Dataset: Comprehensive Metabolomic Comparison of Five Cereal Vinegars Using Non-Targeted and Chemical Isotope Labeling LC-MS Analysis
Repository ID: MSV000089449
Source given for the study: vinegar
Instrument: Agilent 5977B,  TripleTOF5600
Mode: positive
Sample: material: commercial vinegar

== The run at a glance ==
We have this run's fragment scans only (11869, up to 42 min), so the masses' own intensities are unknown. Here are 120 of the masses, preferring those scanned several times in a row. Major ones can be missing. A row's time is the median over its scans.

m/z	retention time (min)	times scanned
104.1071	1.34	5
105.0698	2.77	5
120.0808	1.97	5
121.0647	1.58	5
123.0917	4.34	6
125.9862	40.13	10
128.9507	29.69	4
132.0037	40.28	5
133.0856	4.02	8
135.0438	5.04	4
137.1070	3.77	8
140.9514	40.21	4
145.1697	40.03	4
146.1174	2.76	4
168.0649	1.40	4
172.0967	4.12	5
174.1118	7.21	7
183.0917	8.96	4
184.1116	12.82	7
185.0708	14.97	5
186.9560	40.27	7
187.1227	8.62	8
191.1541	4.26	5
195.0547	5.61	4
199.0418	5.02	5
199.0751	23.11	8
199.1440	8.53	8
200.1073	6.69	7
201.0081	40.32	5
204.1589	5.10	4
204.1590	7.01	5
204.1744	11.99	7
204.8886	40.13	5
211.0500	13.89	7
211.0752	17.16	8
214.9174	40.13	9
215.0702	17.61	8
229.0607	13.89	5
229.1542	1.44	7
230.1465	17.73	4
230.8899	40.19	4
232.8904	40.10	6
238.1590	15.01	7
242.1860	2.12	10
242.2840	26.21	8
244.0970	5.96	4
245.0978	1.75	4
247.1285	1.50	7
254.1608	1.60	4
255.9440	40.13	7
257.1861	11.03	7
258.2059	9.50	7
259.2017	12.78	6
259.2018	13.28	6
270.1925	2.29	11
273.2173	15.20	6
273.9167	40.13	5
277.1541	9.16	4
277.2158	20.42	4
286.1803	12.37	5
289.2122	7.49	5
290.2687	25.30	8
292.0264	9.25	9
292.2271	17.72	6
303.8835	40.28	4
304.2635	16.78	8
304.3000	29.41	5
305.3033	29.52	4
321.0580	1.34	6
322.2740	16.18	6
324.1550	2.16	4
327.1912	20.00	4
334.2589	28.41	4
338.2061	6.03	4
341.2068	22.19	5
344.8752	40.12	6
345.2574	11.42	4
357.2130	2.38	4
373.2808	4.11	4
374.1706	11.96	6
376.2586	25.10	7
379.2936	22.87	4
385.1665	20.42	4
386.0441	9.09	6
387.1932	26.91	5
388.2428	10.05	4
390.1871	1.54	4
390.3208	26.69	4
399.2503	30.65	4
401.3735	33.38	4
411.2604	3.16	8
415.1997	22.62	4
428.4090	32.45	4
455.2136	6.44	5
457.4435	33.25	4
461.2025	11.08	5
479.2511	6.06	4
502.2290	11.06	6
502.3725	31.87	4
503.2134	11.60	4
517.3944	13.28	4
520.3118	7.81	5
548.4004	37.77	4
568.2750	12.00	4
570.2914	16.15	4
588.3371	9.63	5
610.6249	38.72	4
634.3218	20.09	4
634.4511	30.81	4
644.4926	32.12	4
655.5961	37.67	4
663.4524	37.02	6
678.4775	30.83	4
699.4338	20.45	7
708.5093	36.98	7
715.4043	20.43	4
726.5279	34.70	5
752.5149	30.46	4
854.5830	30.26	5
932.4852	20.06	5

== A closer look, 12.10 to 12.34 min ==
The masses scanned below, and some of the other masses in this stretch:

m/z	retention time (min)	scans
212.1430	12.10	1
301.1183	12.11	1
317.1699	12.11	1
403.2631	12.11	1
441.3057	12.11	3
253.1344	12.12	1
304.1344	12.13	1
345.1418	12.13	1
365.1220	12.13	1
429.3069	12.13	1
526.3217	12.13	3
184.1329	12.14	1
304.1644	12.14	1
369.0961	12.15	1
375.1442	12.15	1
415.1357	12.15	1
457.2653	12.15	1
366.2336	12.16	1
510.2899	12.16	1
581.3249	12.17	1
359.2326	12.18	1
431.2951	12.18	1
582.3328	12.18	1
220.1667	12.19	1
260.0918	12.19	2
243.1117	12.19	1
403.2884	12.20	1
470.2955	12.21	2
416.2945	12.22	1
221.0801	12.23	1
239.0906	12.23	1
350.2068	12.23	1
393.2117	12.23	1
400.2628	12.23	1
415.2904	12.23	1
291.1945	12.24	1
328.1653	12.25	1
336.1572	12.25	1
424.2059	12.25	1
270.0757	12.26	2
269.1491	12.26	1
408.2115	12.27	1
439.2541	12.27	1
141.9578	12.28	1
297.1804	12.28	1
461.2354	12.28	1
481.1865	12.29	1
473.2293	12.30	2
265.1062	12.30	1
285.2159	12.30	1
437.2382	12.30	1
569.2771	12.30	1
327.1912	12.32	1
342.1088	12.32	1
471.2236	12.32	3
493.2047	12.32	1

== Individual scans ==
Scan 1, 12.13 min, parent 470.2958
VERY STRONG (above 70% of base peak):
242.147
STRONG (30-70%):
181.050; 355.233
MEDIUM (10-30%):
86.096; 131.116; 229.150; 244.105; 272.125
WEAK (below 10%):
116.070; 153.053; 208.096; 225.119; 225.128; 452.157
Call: Ion C22H40N5O6+, likely [M+H]+ of C22H39N5O6; structure open. (p = 0.95).
Assigned peaks: 86.096 = C5H12N+; 116.070 = C5H10NO2+; 208.096 = C11H14NO3+; 225.119 = C6H17N4O5+; 225.128 = C16H17O+; 242.147 = C6H20N5O5+; 244.105 = C8H14N5O4+; 272.125 = C11H18N3O5+; 355.233 = C17H31N4O4+
Chance of each structure for C22H39N5O6 [M+H]+: CC(C)CC(N)C(=O)NC(CCC(N)=O)C(=O)NC(CC(C)C)C(=O)N1CCCC1C(=O)O (in silico): 6%; CCC(C)C(NC(=O)C(CCC(N)=O)NC(=O)C(N)CC(C)C)C(=O)N1CCCC1C(=O)O (in silico): 4%; none of these: 90%

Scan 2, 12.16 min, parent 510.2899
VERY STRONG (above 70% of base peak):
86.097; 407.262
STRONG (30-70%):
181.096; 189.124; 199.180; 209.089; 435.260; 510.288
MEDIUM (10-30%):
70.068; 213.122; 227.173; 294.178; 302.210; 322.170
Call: Ion C24H40N5O7+, likely [M+H]+ of C24H39N5O7; structure open. (p = 0.84). Likely class: Polypeptides.
Assigned peaks: 86.097 = C5H12N+; 189.124 = C8H17N2O3+; 199.180 = C11H23N2O+; 294.178 = C10H24N5O5+; 322.170 = C11H24N5O6+; 435.260 = C22H35N4O5+; 510.288 = precursor

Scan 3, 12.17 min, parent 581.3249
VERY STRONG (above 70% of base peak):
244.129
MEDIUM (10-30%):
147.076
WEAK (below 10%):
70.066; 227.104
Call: Ion C27H45N6O8+, likely [M+H]+ of C27H44N6O8; structure open. (p = 0.98). Likely class: Polypeptides.
Assigned peaks: 70.066 = C4H8N+; 147.076 = C5H11N2O3+; 244.129 = C10H18N3O4+

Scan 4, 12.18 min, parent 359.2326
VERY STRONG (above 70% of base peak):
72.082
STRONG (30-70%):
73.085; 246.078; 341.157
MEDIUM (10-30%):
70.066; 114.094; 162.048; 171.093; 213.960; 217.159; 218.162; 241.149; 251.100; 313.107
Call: Ion formula probably C21H31N2O3+.

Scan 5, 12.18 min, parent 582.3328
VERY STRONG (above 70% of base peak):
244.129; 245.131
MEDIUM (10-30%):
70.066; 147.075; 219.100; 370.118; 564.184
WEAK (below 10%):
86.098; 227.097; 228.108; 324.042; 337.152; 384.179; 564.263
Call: Ion C27H45N6O8+, likely [M+H]+ of C27H44N6O8; structure open. The selected precursor is its M+1 isotope peak. (p = 0.86)

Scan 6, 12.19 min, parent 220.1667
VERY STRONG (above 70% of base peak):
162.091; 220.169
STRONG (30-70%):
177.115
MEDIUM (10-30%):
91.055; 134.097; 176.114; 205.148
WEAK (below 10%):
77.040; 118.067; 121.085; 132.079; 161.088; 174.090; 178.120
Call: Small ions: 121.085 C5H13O3+. No formula scored well. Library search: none.

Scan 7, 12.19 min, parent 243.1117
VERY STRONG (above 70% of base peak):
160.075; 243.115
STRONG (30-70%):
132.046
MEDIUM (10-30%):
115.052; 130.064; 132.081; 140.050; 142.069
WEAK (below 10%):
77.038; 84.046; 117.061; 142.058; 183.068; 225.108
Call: Ion C14H15N2O2+, likely [M+H]+ of C14H14N2O2; structure open. (p = 0.70).
Assigned peaks: 77.038 = C6H5+; 84.046 = C4H6NO+; 130.064 = C9H8N+; 132.081 = C9H10N+; 140.050 = C10H6N+; 160.075 = C10H10NO+; 243.115 = precursor
Chance of each structure for C14H14N2O2 [M+H]+: Cc1cc(C(=O)N2c3ccccc3CC2C)no1: 8%; Cc1cnc(C(=O)N2c3ccccc3CC2C)o1: 6%; none of these: 86%

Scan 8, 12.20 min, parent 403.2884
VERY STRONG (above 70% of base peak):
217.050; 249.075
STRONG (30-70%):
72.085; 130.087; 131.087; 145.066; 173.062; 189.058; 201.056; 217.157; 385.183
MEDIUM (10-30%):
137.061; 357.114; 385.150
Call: Small ions: 130.087 C6H12NO2+. No formula scored well. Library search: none.

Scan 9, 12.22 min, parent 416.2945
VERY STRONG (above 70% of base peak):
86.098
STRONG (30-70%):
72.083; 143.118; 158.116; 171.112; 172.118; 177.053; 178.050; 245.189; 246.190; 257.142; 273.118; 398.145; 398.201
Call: Small ions: 172.118 C6H14N5O+. No formula scored well. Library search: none.

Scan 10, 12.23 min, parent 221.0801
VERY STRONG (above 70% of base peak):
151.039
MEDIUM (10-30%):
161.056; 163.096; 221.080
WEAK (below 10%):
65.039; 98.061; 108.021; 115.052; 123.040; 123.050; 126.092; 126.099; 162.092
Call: Ranked ion formulas (unconfirmed): C12H13O4+, score 0.72. If C12H13O4+: fragments: 151.039 C8H7O3+, 65.039 C5H5+. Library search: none.

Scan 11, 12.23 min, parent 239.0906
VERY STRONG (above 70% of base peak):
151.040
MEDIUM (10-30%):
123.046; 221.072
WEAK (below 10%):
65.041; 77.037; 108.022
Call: Ranked ion formulas (unconfirmed): C12H15O5+, score 0.66. The first would be C12H14O5 as [M+H]+. If C12H15O5+: fragments: 151.040 C8H7O3+, 77.037 C6H5+. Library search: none.

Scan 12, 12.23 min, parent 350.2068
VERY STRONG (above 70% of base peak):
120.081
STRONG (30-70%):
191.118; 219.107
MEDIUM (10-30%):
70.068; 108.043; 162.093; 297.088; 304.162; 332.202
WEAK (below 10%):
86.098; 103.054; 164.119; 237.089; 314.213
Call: Ion C18H28N3O4+, likely [M+H]+ of C18H27N3O4; structure open. (p = 0.85).
Assigned peaks: 103.054 = C8H7+; 108.043 = C6H6NO+; 120.081 = C8H10N+; 164.119 = C9H14N3+; 191.118 = C11H15N2O+; 237.089 = C11H13N2O4+
Chance of each structure for C18H27N3O4 [M+H]+: Ala-Phe-Leu, CC(C)CC(NC(=O)C(Cc1ccccc1)NC(=O)C(C)N)C(=O)O: 5%; Phe-Ala-Leu, CC(C)CC(NC(=O)C(C)NC(=O)C(N)Cc1ccccc1)C(=O)O: 4%; Ala-Phe-Ile, CCC(C)C(NC(=O)C(Cc1ccccc1)NC(=O)C(C)N)C(=O)O: 3%; none of these: 88%

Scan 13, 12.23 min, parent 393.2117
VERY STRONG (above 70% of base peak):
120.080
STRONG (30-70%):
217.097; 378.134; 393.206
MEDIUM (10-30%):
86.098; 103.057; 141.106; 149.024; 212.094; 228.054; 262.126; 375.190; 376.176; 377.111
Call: Small ions: 120.080 C8H10N+. No formula scored well. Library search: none.

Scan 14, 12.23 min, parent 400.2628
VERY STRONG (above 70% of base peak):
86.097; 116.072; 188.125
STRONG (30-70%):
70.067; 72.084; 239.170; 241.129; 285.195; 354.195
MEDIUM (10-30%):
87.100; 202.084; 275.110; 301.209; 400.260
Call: The ion is C19H35N4O5+. The selected precursor is its M+1 isotope peak.

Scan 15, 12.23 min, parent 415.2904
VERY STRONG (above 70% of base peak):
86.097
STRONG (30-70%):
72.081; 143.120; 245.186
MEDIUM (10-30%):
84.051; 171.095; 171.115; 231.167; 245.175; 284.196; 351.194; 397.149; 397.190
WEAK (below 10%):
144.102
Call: Small ions: 86.097 C5H12N+, 72.081 C4H10N+. No formula scored well. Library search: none.

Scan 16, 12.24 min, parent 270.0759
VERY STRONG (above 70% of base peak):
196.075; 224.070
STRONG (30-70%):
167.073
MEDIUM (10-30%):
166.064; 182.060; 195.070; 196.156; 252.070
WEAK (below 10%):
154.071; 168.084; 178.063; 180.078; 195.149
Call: Ion C15H12NO4+, likely [M+H]+ of C15H11NO4; structure open. (p = 0.92).
Assigned peaks: 166.064 = C12H8N+; 182.060 = C12H8NO+; 196.075 = C13H10NO+; 224.070 = C14H10NO2+

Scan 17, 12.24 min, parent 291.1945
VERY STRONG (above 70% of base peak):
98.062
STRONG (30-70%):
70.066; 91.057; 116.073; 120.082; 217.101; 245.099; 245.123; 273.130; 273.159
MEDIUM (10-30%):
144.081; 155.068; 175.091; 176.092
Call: Small ions: 70.066 C4H8N+. No formula scored well. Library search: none.

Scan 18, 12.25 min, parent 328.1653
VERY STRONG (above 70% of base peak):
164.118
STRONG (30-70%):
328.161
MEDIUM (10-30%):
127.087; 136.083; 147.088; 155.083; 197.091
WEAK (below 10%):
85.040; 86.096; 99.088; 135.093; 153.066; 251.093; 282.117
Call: Formula only (level 4): C18H21N3O3, [M+H]+.
Assigned peaks: 85.040 = C3H5N2O+; 86.096 = C5H12N+; 127.087 = C6H11N2O+; 153.066 = C7H9N2O2+; 164.118 = C9H14N3+; 197.091 = C9H13N2O3+

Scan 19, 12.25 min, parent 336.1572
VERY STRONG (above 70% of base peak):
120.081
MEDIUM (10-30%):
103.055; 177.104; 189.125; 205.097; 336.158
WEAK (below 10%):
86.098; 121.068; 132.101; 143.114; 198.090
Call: Small ions: 120.081 C8H10N+, 103.055 C8H7+. No formula scored well. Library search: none.

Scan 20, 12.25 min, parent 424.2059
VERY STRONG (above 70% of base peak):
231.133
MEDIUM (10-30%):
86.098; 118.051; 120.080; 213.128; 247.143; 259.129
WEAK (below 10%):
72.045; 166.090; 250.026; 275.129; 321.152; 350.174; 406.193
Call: Small ions: 86.098 C5H12N+, 72.045 C3H6NO+. No formula scored well. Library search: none.

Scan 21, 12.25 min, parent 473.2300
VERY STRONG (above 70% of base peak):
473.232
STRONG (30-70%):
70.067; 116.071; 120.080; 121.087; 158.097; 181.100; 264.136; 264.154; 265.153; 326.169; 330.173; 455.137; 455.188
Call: Ion formula probably C24H31N4O6+. The selected precursor is its M+2 isotope peak. (p = 0.70)

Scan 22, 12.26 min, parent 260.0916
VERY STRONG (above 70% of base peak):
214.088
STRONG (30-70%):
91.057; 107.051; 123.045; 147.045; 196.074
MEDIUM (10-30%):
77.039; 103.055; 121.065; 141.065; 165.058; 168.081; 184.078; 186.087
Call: Small ions: 123.045 C7H7O2+, 103.055 C8H7+, 77.039 C6H5+. No formula scored well. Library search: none.

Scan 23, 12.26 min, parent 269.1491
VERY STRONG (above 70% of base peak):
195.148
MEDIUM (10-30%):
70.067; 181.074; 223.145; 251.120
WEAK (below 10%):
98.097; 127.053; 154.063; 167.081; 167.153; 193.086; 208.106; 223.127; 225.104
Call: Ion C13H21N2O4+, likely [M+H]+ of C13H20N2O4; structure open. (p = 0.92). Likely class: Carboxylic acids and derivatives.
Assigned peaks: 98.097 = C6H12N+; 167.081 = C8H11N2O2+; 167.153 = C10H19N2+; 193.086 = C11H13O3+; 195.148 = C11H19N2O+; 223.145 = C12H19N2O2+
Chance of each structure for C13H20N2O4 [M+H]+: CC(C)CC(C(=O)O)N1CC(=O)N2CCCC2C1=O (in silico): 12%; none of these: 88%

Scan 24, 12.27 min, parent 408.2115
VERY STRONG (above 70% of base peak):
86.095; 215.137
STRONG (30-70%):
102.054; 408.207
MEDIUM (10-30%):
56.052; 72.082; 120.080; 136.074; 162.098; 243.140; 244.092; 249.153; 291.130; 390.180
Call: Small ions: 102.054 C4H8NO2+, 86.095 C5H12N+, 72.082 C4H10N+. No formula scored well. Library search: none.

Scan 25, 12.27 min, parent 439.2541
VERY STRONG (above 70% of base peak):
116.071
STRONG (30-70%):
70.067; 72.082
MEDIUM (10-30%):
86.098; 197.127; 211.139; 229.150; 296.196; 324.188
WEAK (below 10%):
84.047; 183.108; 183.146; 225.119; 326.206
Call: Ion C21H35N4O6+, likely [M+H]+ of C21H34N4O6; structure open. (p = 0.83).
Assigned peaks: 116.071 = C5H10NO2+; 183.108 = C4H15N4O4+; 197.127 = C10H17N2O2+; 211.139 = C6H19N4O4+; 225.119 = C6H17N4O5+; 296.196 = C15H26N3O3+; 326.206 = C16H28N3O4+

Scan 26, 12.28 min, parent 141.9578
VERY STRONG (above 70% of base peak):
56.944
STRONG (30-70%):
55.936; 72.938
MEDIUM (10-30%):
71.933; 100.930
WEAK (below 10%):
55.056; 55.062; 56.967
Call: Likely inorganic or metal-containing ion. (p = 0.80)

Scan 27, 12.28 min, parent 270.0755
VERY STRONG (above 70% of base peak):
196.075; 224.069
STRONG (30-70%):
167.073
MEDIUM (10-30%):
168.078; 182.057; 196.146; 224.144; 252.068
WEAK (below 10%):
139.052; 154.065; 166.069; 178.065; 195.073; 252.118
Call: Ion C15H12NO4+, likely [M+H]+ of C15H11NO4; structure open. (p = 0.92).
Assigned peaks: 154.065 = C11H8N+; 178.065 = C13H8N+; 196.075 = C13H10NO+; 224.069 = C14H10NO2+

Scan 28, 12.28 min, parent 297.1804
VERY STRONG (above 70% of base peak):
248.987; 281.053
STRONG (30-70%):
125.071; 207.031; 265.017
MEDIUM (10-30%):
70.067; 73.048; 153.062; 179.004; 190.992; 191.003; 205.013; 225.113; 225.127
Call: Likely siloxane background ion. (p = 0.95)

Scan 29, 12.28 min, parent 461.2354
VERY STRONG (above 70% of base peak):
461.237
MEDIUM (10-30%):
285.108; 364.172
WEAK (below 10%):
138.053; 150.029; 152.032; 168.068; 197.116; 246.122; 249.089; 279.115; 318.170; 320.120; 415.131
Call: Appears at about the same time as scan 25, and the two masses fit one molecule, C21H34N4O6, as [M+H]+ there and [M+Na]+ here. That would make the ion C21H34N4NaO6+.
Assigned peaks: 138.053 = C5H9NNaO2+; 150.029 = C6H4N3O2+; 197.116 = C9H18NaO3+; 246.122 = C11H17N3NaO2+; 320.120 = C13H19N3NaO5+; 364.172 = C17H27NNaO6+; 461.237 = precursor

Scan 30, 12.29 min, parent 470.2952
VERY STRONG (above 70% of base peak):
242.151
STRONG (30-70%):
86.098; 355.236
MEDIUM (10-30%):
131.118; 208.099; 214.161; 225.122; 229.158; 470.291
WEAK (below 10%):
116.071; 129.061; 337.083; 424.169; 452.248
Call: Ion C22H40N5O6+, likely [M+H]+ of C22H39N5O6; structure open. (p = 0.95).
Assigned peaks: 86.098 = C5H12N+; 116.071 = C5H10NO2+; 131.118 = C6H15N2O+; 242.151 = C11H20N3O3+; 355.236 = C17H31N4O4+
Chance of each structure for C22H39N5O6 [M+H]+: CC(C)CC(N)C(=O)NC(CCC(N)=O)C(=O)NC(CC(C)C)C(=O)N1CCCC1C(=O)O (in silico): 6%; CCC(C)C(NC(=O)C(CCC(N)=O)NC(=O)C(N)CC(C)C)C(=O)N1CCCC1C(=O)O (in silico): 4%; none of these: 90%

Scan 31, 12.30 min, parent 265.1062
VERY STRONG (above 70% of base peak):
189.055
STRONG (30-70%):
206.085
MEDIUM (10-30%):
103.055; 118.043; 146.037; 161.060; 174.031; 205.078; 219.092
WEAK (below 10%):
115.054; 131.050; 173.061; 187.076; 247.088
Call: Ion C14H17O5+, likely [M+H]+ of C14H16O5; structure open. (p = 0.96).
Assigned peaks: 103.055 = C8H7+; 115.054 = C9H7+; 131.050 = C9H7O+; 161.060 = C10H9O2+; 173.061 = C11H9O2+; 187.076 = C12H11O2+; 189.055 = C11H9O3+

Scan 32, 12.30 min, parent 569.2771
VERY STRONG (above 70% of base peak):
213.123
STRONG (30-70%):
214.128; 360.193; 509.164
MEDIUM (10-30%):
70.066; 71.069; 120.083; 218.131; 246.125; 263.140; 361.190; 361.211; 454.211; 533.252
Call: Ion C31H34FN8O2+; neutral C31H33FN8O2, RDBE 19; structure open.
Assigned peaks: 70.066 = C4H8N+; 120.083 = C5H11FNO+; 218.131 = C9H17FN3O2+; 246.125 = C13H16N3O2+; 263.140 = C12H16FN6+

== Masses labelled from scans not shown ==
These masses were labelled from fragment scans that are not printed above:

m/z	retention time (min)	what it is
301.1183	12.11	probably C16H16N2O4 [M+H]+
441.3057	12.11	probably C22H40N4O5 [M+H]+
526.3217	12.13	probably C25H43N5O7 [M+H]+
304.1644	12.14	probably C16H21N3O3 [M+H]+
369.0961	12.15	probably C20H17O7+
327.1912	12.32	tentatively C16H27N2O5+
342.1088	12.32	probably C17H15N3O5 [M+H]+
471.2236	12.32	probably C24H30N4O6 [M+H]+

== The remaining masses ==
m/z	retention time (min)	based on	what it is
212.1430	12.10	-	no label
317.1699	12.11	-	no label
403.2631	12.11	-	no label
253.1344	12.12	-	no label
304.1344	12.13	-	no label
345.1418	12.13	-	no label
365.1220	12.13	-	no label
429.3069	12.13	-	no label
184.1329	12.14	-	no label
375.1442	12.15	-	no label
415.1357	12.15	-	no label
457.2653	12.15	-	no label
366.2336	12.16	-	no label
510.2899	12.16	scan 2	probably C24H39N5O7 [M+H]+
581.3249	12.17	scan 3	probably C27H44N6O8 [M+H]+
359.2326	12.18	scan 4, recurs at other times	tentatively C21H31N2O3+ (perhaps background, or a peak's tail)
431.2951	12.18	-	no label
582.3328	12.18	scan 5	perhaps an isotope peak of C27H45N6O8+
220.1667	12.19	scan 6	no label
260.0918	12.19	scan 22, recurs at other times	no label (perhaps background, or a peak's tail)
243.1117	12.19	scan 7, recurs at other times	probably C14H14N2O2 [M+H]+ (perhaps background, or a peak's tail)
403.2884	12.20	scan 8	no label
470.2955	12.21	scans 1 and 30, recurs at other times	probably C22H39N5O6 [M+H]+ (perhaps background, or a peak's tail)
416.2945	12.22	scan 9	no label
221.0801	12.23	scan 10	no label
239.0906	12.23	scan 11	no label
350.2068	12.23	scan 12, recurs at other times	probably C18H27N3O4 [M+H]+ (perhaps background, or a peak's tail)
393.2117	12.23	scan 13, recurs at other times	no label (perhaps background, or a peak's tail)
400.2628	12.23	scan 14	perhaps an isotope peak of C19H35N4O5+
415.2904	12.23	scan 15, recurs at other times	no label (perhaps background, or a peak's tail)
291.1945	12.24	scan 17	no label
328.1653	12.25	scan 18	probably C18H21N3O3 [M+H]+
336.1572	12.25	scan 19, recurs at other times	no label (perhaps background, or a peak's tail)
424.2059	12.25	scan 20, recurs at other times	no label (perhaps background, or a peak's tail)
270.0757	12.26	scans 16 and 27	probably C15H11NO4 [M+H]+
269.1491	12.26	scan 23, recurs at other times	probably C13H20N2O4 [M+H]+ (perhaps background, or a peak's tail)
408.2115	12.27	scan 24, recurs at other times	no label (perhaps background, or a peak's tail)
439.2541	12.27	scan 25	probably C21H34N4O6 [M+H]+
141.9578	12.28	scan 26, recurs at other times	probably an inorganic or metal-containing ion (perhaps background, or a peak's tail)
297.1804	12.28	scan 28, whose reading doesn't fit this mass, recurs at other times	no label (perhaps background, or a peak's tail)
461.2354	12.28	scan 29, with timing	probably [M+Na]+ of the molecule that gives 439.2541 (C21H34N4O6)
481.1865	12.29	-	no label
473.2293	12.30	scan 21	perhaps an isotope peak of C24H31N4O6+
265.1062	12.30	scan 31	probably C14H16O5 [M+H]+
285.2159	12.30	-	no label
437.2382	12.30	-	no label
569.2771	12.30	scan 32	C31H34FN8O2+
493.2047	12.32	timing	probably [M+Na]+ of the molecule that gives 471.2236 (C24H30N4O6)

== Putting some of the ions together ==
- At 12.27 min, 2 masses probably come from one molecule, C21H34N4O6: 439.2541 [M+H]+ and 461.2354 [M+Na]+.
- At 12.32 min, 2 masses probably come from one molecule, C24H30N4O6: 471.2236 [M+H]+ and 493.2047 [M+Na]+.